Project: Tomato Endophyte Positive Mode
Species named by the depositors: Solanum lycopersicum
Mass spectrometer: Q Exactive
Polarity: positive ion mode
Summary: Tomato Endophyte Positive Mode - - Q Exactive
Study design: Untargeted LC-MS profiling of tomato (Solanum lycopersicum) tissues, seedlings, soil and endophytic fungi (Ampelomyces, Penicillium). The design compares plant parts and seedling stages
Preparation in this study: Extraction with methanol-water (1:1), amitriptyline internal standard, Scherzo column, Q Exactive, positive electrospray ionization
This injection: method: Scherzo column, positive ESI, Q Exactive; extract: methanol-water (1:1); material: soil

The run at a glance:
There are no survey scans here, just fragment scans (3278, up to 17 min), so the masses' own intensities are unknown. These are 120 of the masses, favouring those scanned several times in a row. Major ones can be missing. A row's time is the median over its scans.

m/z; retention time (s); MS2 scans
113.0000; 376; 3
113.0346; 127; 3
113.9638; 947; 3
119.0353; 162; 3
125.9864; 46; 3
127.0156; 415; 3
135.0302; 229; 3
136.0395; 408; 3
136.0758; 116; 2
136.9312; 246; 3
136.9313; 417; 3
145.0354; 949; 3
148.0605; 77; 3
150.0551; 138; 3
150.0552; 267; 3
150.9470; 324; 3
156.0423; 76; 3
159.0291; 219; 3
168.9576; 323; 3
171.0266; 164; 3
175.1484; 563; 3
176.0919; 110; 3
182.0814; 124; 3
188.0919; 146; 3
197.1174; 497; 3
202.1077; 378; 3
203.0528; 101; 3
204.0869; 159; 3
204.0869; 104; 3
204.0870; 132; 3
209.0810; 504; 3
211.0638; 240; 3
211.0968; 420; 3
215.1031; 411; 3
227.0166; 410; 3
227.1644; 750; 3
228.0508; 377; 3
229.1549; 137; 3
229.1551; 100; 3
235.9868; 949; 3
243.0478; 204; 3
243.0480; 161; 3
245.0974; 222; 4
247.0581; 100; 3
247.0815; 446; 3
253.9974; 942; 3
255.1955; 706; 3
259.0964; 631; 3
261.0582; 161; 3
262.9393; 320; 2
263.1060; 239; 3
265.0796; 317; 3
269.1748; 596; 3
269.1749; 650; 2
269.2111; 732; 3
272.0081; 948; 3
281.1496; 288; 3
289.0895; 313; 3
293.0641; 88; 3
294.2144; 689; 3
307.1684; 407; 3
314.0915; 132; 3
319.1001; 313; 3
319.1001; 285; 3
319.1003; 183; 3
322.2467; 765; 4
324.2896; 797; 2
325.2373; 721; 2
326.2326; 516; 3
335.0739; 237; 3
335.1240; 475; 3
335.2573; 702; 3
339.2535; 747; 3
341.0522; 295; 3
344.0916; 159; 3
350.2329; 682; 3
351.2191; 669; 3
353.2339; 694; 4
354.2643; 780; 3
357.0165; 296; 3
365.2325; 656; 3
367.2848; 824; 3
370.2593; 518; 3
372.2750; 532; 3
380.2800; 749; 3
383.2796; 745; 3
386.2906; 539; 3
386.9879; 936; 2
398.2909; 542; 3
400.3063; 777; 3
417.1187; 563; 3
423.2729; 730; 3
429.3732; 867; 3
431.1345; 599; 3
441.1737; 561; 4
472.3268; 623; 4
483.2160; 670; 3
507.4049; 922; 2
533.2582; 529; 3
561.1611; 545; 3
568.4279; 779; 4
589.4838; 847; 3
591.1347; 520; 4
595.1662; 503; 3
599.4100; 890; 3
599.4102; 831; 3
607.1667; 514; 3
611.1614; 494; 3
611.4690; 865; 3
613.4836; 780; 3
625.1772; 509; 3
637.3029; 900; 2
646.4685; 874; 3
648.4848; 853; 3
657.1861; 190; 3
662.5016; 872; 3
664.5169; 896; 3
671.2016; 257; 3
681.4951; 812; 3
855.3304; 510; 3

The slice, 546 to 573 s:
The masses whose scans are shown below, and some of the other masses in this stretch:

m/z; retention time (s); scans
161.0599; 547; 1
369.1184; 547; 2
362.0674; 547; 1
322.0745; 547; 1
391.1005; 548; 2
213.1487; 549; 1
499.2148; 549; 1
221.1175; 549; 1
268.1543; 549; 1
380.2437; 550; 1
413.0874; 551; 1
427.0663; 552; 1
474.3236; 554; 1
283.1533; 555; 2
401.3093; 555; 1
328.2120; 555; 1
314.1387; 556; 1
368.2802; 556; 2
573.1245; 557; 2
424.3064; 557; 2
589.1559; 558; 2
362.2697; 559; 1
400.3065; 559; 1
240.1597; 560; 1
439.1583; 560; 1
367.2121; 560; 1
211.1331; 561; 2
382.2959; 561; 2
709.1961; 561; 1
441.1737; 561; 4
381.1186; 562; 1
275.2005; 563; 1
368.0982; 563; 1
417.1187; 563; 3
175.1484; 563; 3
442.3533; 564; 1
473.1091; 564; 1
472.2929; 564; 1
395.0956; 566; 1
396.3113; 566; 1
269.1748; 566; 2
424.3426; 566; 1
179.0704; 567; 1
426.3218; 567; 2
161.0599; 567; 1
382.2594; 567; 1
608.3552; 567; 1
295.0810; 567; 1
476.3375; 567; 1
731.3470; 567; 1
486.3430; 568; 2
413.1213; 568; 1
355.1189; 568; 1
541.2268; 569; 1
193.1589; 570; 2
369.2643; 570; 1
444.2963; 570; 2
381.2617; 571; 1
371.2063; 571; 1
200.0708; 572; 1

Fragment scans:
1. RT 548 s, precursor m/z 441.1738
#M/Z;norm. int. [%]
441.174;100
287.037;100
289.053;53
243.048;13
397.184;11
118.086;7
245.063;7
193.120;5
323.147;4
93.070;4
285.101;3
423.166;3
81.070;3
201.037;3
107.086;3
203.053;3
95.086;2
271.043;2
C19H30NaO10+; most likely C19H30O10 as [M+Na]+. No structure assigned.
Annotated peaks:
  441.174 C19H30NaO10+ (precursor)
  397.184 C18H30NaO8+ (loss of CO2)
  323.147 C15H24NaO6+
  289.053 C9H14NaO9+
  287.037 C9H12NaO9+
  245.063 C8H14NaO7+
  243.048 C8H12NaO7+
  193.120 C10H18NaO2+

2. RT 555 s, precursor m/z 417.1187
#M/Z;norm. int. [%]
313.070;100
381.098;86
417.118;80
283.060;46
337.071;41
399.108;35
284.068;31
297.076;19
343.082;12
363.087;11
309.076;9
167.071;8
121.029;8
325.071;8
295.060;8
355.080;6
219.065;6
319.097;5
Tentatively CC1OC(c2c(O)cc(O)c3c(=O)cc(-c4ccc(O)cc4)oc23)C(O)C(O)C1O or a related isomer (C21H20O9, [M+H]+).
Structure candidates for C21H20O9 [M+H]+, most likely first:
  CC1OC(c2c(O)cc(O)c3c(=O)cc(-c4ccc(O)cc4)oc23)C(O)C(O)C1O 28%
  other 72%
Annotated peaks:
  417.118 C21H21O9+ (precursor)
  399.108 C21H19O8+ (loss of H2O)
  381.098 C21H17O7+ (loss of 2 H2O)
  363.087 C21H15O6+ (loss of 3 H2O)
  355.080 C19H15O7+ (loss of C2H6O2)
  343.082 C18H15O7+ (loss of C3H6O2)
  337.071 C19H13O6+
  325.071 C18H13O6+ (loss of C3H8O3)
  319.097 C20H15O4+
  313.070 C17H13O6+
  309.076 C18H13O5+
  297.076 C17H13O5+
  295.060 C17H11O5+
  284.068 C16H12O5+•
  283.060 C16H11O5+
  219.065 C12H11O4+
  167.071 C9H11O3+
  121.029 C7H5O2+

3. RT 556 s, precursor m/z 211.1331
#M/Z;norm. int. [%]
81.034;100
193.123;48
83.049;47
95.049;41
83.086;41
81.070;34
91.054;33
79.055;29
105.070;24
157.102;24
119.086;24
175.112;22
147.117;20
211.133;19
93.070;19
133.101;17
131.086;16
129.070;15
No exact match. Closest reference: Brassylic acid, O=C(O)CCCCCCCCCCCC(=O)O ([M+H-H2O]+ 227.1642), shifted by -16.0313 (-CH4). (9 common, 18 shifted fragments) Ion formula C12H19O3+. The formula is firmer than the structure.
Annotated peaks:
  211.133 C12H19O3+ (precursor)
  193.123 C12H17O2+ (loss of H2O)
  175.112 C12H15O+ (loss of 2 H2O)
  157.102 C12H13+ (loss of 3 H2O)
  147.117 C11H15+ (loss of CH2O2 + H2O)
  133.101 C10H13+ (loss of C2H6O3)
  131.086 C10H11+
  129.070 C10H9+
  119.086 C9H11+ (loss of C3H8O3)
  105.070 C8H9+
  95.049 C6H7O+
  93.070 C7H9+
  91.054 C7H7+
  83.086 C6H11+
  83.049 C5H7O+
  81.070 C6H9+
  81.034 C5H5O+
  79.055 C6H7+

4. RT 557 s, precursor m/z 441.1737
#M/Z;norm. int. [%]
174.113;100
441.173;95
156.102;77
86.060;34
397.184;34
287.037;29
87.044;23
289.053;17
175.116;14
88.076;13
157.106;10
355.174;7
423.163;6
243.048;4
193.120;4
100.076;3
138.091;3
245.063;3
Composition C19H30NaO10+; not identified further. A better scan would help confirm this. Much of the strong signal is not assigned to this ion.

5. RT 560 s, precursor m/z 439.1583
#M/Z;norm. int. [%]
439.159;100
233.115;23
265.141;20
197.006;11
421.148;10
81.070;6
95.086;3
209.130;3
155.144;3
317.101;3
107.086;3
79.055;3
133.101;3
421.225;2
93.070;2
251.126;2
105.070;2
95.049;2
Best ion formula, uncertain: C19H28NaO10+.
Annotated peaks:
  439.159 C19H28NaO10+ (precursor)
  421.148 C19H26NaO9+ (loss of H2O)
  317.101 C15H18NaO6+
  265.141 C13H22NaO4+
  251.126 C12H20NaO4+
  233.115 C12H18NaO3+
  197.006 C6H6NaO6+
  155.144 C10H19O+
  133.101 C10H13+
  107.086 C8H11+
  105.070 C8H9+
  95.086 C7H11+
  95.049 C6H7O+
  93.070 C7H9+
  81.070 C6H9+
  79.055 C6H7+

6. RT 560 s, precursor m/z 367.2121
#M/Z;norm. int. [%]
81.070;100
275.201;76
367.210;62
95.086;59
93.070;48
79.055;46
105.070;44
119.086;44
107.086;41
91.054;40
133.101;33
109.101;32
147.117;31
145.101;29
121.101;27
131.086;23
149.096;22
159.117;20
Candidate ion formulas, none certain: C20H31O6+ 0.78. If C20H31O6+: peaks explained: 275.201 C18H27O2+, 159.117 C12H15+, 149.096 C10H13O+, 147.117 C11H15+, 145.101 C11H13+, 133.101 C10H13+, 131.086 C10H11+, 121.101 C9H13+, 119.086 C9H11+, 109.101 C8H13+, 107.086 C8H11+, 105.070 C8H9+, 95.086 C7H11+, 93.070 C7H9+, 91.054 C7H7+, 81.070 C6H9+, 79.055 C6H7+. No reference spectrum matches.

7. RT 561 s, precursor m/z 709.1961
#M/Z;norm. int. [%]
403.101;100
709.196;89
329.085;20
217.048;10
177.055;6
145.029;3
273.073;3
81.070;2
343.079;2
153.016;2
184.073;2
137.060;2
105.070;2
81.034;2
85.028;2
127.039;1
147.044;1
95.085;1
Best ion formula, uncertain: C30H38NaO18+.
Annotated peaks:
  709.196 C30H38NaO18+ (precursor)
  403.101 C18H20NaO9+
  329.085 C12H18NaO9+
  217.048 C10H10NaO4+
  177.055 C10H9O3+

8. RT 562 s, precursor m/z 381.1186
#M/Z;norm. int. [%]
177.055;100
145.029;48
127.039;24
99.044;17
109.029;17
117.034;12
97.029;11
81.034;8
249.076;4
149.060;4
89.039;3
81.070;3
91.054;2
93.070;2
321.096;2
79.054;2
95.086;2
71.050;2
Composition C18H21O9+; not identified further. Likely class: Cinnamic acids and derivatives.
Annotated peaks:
  249.076 C13H13O5+
  177.055 C10H9O3+
  145.029 C9H5O2+
  127.039 C6H7O3+
  117.034 C8H5O+
  109.029 C6H5O2+
  99.044 C5H7O2+
  97.029 C5H5O2+
  81.034 C5H5O+

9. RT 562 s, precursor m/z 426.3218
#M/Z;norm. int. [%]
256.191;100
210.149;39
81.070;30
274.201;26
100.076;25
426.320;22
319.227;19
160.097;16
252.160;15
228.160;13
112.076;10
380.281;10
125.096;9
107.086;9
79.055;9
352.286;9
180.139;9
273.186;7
Best ion formula, uncertain: C24H44NO5+.
Annotated peaks:
  426.320 C24H44NO5+ (precursor)
  380.281 C22H38NO4+ (loss of C2H6O)
  352.286 C21H38NO3+ (loss of C3H6O2)
  274.201 C14H28NO4+
  256.191 C14H26NO3+
  252.160 C14H22NO3+
  228.160 C12H22NO3+
  210.149 C12H20NO2+
  180.139 C11H18NO+
  160.097 C7H14NO3+
  125.096 C8H13O+
  112.076 C6H10NO+
  107.086 C8H11+
  100.076 C5H10NO+
  81.070 C6H9+
  79.055 C6H7+

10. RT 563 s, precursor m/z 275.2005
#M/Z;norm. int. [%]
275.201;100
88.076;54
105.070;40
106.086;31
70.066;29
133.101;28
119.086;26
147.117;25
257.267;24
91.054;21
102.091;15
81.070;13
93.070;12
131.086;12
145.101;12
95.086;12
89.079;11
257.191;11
Mass differences fit H2O to 257.191. Fragments with one fitting formula: 147.117 C11H15+, 145.101 C11H13+, 133.101 C10H13+, 131.086 C10H11+, 119.086 C9H11+, 105.070 C8H9+, 95.086 C7H11+, 93.070 C7H9+, 91.054 C7H7+, 81.070 C6H9+, 70.066 C4H8N+. No confident formula. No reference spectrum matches.

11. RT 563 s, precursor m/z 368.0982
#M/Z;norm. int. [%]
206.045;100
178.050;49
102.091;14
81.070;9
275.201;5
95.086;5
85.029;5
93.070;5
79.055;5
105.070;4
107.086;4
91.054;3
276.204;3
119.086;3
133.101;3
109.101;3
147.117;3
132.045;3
C16H18NO9+; most likely C16H17NO9 as [M+H]+. No structure assigned.
Structure candidates for C16H17NO9 [M+H]+, most likely first:
  Xanthurenate-8-O-glucoside, O=C(O)c1cc(O)c2cccc(OC3OC(CO)C(O)C(O)C3O)c2n1 18%
  O=C(O)c1cc(OC2OC(CO)C(O)C(O)C2O)c2cccc(O)c2n1 3%
  other 79%
Annotated peaks:
  206.045 C10H8NO4+
  178.050 C9H8NO3+
  107.086 C8H11+
  105.070 C8H9+
  102.091 C5H12NO+
  95.086 C7H11+
  93.070 C7H9+
  85.029 C4H5O2+
  81.070 C6H9+
  79.055 C6H7+

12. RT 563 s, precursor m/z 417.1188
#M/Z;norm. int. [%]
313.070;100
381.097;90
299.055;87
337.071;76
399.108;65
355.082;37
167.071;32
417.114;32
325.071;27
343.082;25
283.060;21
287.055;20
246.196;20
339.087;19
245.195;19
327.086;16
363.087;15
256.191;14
C21H21O9+; most likely C21H20O9 as [M+H]+. No structure assigned.
Structure candidates for C21H20O9 [M+H]+, most likely first:
  CC1OC(c2c(O)cc(O)c3c(=O)cc(-c4ccc(O)c(O)c4)oc23)CC(O)C1O 10%
  CC1OC(c2c(O)cc3oc(-c4ccc(O)c(O)c4)cc(=O)c3c2O)CC(O)C1O 4%
  other 86%
Annotated peaks:
  417.114 C21H21O9+ (precursor)
  399.108 C21H19O8+ (loss of H2O)
  381.097 C21H17O7+ (loss of 2 H2O)
  363.087 C21H15O6+ (loss of 3 H2O)
  355.082 C19H15O7+ (loss of C2H6O2)
  343.082 C18H15O7+ (loss of C3H6O2)
  339.087 C19H15O6+ (loss of C2H6O3)
  337.071 C19H13O6+
  327.086 C18H15O6+ (loss of C3H6O3)
  325.071 C18H13O6+ (loss of C3H8O3)
  313.070 C17H13O6+
  299.055 C16H11O6+
  287.055 C15H11O6+
  283.060 C16H11O5+
  167.071 C9H11O3+

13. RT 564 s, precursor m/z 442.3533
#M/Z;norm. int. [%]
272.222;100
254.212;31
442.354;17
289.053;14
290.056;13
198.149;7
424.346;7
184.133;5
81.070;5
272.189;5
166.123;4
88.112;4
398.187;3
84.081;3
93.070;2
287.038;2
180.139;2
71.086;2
Best ion formula, uncertain: C25H48NO5+.
Annotated peaks:
  442.354 C25H48NO5+ (precursor)
  272.222 C15H30NO3+
  254.212 C15H28NO2+
  198.149 C11H20NO2+
  184.133 C10H18NO2+
  166.123 C10H16NO+
  88.112 C5H14N+
  81.070 C6H9+

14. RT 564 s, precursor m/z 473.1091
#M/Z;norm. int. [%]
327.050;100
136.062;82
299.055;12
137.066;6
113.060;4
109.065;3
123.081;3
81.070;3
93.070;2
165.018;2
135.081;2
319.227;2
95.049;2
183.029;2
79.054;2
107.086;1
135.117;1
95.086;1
Mass differences fit C6H10O4 to 327.050. Fragments with one fitting formula: 136.062 C5H6N5+. Candidate ion formulas, none certain: C16H21N6O9S+ 0.20. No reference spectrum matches.

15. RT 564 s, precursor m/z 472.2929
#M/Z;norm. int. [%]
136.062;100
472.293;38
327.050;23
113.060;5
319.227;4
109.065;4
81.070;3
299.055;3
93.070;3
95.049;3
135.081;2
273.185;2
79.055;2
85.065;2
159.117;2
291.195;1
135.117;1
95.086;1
C25H38N5O4+; most likely C25H37N5O4 as [M+H]+. No structure assigned.
Annotated peaks:
  472.293 C25H38N5O4+ (precursor)
  136.062 C5H6N5+
  113.060 C6H9O2+

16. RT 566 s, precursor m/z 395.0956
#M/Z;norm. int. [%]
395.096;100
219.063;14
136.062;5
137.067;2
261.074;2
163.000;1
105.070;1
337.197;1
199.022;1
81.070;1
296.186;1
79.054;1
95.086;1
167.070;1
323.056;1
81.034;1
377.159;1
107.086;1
Composition C16H20NaO10+; not identified further.
Annotated peaks:
  395.096 C16H20NaO10+ (precursor)
  261.074 C12H14NaO5+
  219.063 C10H12NaO4+
  199.022 C6H8NaO6+
  167.070 C9H11O3+
  163.000 C6H4NaO4+
  107.086 C8H11+
  105.070 C8H9+
  95.086 C7H11+
  81.070 C6H9+
  81.034 C5H5O+
  79.054 C6H7+

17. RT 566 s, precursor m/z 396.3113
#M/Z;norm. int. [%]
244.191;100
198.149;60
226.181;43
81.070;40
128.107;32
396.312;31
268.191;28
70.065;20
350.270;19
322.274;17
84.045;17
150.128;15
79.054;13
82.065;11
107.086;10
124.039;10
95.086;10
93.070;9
Composition C23H42NO4+; not identified further.
Annotated peaks:
  396.312 C23H42NO4+ (precursor)
  350.270 C21H36NO3+ (loss of C2H6O)
  322.274 C20H36NO2+ (loss of C3H6O2)
  268.191 C15H26NO3+
  244.191 C13H26NO3+
  226.181 C13H24NO2+
  198.149 C11H20NO2+
  150.128 C10H16N+
  128.107 C7H14NO+
  124.039 C6H6NO2+
  107.086 C8H11+
  95.086 C7H11+
  93.070 C7H9+
  84.045 C4H6NO+
  82.065 C5H8N+
  81.070 C6H9+
  79.054 C6H7+
  70.065 C4H8N+

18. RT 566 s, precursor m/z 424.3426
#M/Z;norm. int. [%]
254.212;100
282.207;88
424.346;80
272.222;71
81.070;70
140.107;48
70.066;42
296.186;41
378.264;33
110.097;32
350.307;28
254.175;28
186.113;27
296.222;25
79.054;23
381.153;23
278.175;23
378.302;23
Mass differences fit C2H6O to 378.302. Candidate ion formulas, none certain: C25H46NO4+ 0.78. If C25H46NO4+: fragment formulas: 378.302 C23H40NO3+, 350.307 C22H40NO2+, 296.222 C17H30NO3+, 296.186 C16H26NO4+, 282.207 C16H28NO3+, 272.222 C15H30NO3+, 254.212 C15H28NO2+, 254.175 C14H24NO3+, 186.113 C9H16NO3+, 140.107 C8H14NO+, 110.097 C7H12N+, 81.070 C6H9+, 79.054 C6H7+, 70.066 C4H8N+. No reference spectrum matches.

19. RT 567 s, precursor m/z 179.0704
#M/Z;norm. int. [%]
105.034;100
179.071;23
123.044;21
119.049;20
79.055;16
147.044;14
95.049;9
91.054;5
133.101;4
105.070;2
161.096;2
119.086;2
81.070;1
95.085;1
Composition C10H11O3+; not identified further.
Annotated peaks:
  179.071 C10H11O3+ (precursor)
  147.044 C9H7O2+ (loss of CH4O)
  123.044 C7H7O2+ (loss of C3H4O)
  119.049 C8H7O+ (loss of C2H4O2)
  105.034 C7H5O+ (loss of C3H6O2)
  95.049 C6H7O+ (loss of C4H4O2)
  91.054 C7H7+ (loss of C3H4O3)
  79.055 C6H7+

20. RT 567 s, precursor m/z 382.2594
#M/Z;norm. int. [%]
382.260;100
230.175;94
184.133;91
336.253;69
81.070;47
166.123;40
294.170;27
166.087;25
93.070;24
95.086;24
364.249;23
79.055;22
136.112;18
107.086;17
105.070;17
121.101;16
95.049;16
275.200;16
Best ion formula, uncertain: C21H36NO5+.
Annotated peaks:
  382.260 C21H36NO5+ (precursor)
  364.249 C21H34NO4+ (loss of H2O)
  336.253 C20H34NO3+ (loss of CH2O2)
  294.170 C16H24NO4+ (loss of C5H12O)
  275.200 C18H27O2+
  230.175 C12H24NO3+
  184.133 C10H18NO2+
  166.123 C10H16NO+
  166.087 C9H12NO2+
  136.112 C9H14N+
  121.101 C9H13+
  107.086 C8H11+
  105.070 C8H9+
  95.086 C7H11+
  95.049 C6H7O+
  93.070 C7H9+
  81.070 C6H9+
  79.055 C6H7+

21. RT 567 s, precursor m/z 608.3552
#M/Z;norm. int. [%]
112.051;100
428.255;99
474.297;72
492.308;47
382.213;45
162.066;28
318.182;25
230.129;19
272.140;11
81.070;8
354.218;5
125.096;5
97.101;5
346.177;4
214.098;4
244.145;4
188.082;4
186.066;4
Fragments with one fitting formula: 125.096 C8H13O+, 112.051 C4H6N3O+, 97.101 C7H13+, 81.070 C6H9+. Candidate ion formulas, none certain: C31H50N3O9+ 0.32. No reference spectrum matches.

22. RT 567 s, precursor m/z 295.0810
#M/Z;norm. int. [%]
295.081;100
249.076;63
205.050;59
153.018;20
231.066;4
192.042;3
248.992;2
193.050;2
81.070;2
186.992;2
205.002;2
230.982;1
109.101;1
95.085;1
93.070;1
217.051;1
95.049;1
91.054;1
C14H15O7+; most likely C14H14O7 as [M+H]+. No structure assigned. Likely class: Benzopyrans.
Structure candidates for C14H14O7 [M+H]+, most likely first:
  O=C(O)C(O)CCCc1cc(=O)c2c(O)cc(O)cc2o1 (in silico) 15%
  other 85%
Annotated peaks:
  295.081 C14H15O7+ (precursor)
  249.076 C13H13O5+ (loss of CH2O2)
  231.066 C13H11O4+ (loss of CH2O2 + H2O)
  205.050 C11H9O4+ (loss of C3H6O3)
  153.018 C7H5O4+

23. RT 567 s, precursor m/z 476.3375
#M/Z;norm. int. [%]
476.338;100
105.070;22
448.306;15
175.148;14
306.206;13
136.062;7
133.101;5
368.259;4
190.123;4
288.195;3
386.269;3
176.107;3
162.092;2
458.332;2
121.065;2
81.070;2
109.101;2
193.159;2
Best ion formula, uncertain: C28H46NO5+.
Annotated peaks:
  476.338 C28H46NO5+ (precursor)
  448.306 C26H42NO5+ (loss of C2H4)
  386.269 C24H36NO3+ (loss of C4H10O2)
  306.206 C18H28NO3+
  288.195 C18H26NO2+
  193.159 C13H21O+
  190.123 C12H16NO+
  176.107 C11H14NO+
  175.148 C13H19+
  162.092 C10H12NO+
  133.101 C10H13+
  121.065 C8H9O+
  109.101 C8H13+
  105.070 C8H9+
  81.070 C6H9+

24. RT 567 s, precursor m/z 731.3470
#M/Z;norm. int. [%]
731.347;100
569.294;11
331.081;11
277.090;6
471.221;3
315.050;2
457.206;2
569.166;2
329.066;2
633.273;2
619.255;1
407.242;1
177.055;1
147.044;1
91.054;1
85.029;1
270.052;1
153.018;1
Mass differences fit C6H10O5 to 569.294, C12H20O10 to 407.242. Fragments with one fitting formula: 91.054 C7H7+, 85.029 C4H5O2+. Candidate ion formulas, none certain: C33H56NaO16+ 0.11. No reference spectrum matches.

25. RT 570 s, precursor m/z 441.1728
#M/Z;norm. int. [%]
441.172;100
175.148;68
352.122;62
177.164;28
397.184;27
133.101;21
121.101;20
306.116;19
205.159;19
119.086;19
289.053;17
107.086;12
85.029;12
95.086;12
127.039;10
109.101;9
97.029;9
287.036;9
C19H30NaO10+; most likely C19H30O10 as [M+Na]+. No structure assigned. A better scan would help confirm this.
Structure candidates for C19H30O10 [M+Na]+, most likely first:
  CC(C)C1=CC(OC2OC(COC(=O)CC(=O)O)C(O)C(O)C2O)C(C)(O)CC1 10%
  other 90%
Annotated peaks:
  441.172 C19H30NaO10+ (precursor)
  397.184 C18H30NaO8+ (loss of CO2)
  289.053 C9H14NaO9+
  287.036 C9H12NaO9+
  205.159 C14H21O+
  177.164 C13H21+
  175.148 C13H19+
  133.101 C10H13+
  127.039 C6H7O3+
  121.101 C9H13+
  119.086 C9H11+
  109.101 C8H13+
  107.086 C8H11+
  97.029 C5H5O2+
  95.086 C7H11+
  85.029 C4H5O2+

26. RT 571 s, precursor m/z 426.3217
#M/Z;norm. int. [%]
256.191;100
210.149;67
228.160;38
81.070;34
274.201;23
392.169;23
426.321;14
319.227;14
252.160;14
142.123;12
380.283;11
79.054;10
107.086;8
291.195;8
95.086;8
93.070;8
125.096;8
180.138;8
Best ion formula, uncertain: C24H44NO5+.
Annotated peaks:
  426.321 C24H44NO5+ (precursor)
  274.201 C14H28NO4+
  256.191 C14H26NO3+
  252.160 C14H22NO3+
  228.160 C12H22NO3+
  210.149 C12H20NO2+
  180.138 C11H18NO+
  142.123 C8H16NO+
  125.096 C8H13O+
  107.086 C8H11+
  95.086 C7H11+
  93.070 C7H9+
  81.070 C6H9+
  79.054 C6H7+

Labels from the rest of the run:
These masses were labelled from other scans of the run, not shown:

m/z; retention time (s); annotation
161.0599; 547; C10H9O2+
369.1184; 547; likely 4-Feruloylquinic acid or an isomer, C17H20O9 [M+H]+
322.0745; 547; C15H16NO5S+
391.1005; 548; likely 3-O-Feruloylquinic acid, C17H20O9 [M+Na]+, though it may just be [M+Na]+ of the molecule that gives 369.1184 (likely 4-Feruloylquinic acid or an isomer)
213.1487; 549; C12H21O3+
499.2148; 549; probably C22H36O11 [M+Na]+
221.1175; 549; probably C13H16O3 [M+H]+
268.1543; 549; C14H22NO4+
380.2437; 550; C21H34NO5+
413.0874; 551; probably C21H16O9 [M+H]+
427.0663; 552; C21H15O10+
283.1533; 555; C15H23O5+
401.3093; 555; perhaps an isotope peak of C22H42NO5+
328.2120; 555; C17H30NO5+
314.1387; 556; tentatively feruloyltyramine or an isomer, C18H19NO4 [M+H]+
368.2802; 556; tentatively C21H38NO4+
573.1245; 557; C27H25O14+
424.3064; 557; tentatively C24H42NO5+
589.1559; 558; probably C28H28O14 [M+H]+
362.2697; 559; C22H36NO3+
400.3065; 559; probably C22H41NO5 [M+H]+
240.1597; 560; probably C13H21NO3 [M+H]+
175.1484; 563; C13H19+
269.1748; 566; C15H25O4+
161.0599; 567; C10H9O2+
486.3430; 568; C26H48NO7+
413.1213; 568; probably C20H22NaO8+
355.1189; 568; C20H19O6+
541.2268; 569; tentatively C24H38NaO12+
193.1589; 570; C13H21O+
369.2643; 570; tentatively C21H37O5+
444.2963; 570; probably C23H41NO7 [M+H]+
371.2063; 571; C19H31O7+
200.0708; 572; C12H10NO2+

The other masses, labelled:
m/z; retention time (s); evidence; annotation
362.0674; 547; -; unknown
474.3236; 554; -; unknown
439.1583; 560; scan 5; tentatively C19H28NaO10+
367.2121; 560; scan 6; unknown
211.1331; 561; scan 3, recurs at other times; C12H19O3+ (perhaps background, or a peak's tail)
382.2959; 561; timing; probably [M+H-H2O]+ of the molecule that gives 400.3065 (C22H41NO5)
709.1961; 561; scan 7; tentatively C30H38NaO18+
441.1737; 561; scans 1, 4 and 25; probably C19H30O10 [M+Na]+
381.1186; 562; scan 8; C18H21O9+
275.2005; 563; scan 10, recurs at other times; unknown (perhaps background, or a peak's tail)
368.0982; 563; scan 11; probably C16H17NO9 [M+H]+
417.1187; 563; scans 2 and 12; tentatively CC1OC(c2c(O)cc(O)c3c(=O)cc(-c4ccc(O)cc4)oc23)C(O)C(O)C1O or an isomer, C21H20O9 [M+H]+
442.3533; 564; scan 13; tentatively C25H48NO5+
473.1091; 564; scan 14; unknown
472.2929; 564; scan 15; probably C25H37N5O4 [M+H]+
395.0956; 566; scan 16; C16H20NaO10+
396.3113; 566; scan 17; C23H42NO4+
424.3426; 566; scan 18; unknown
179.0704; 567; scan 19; C10H11O3+
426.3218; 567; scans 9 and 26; tentatively C24H44NO5+
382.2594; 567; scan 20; tentatively C21H36NO5+
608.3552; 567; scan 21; unknown
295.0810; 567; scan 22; probably C14H14O7 [M+H]+
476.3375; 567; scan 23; tentatively C28H46NO5+
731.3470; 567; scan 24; unknown
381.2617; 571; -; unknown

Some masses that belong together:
- At 559 s, 2 masses probably come from one molecule, C22H41NO5: 400.3065 [M+H]+ and 382.2959 [M+H-H2O]+.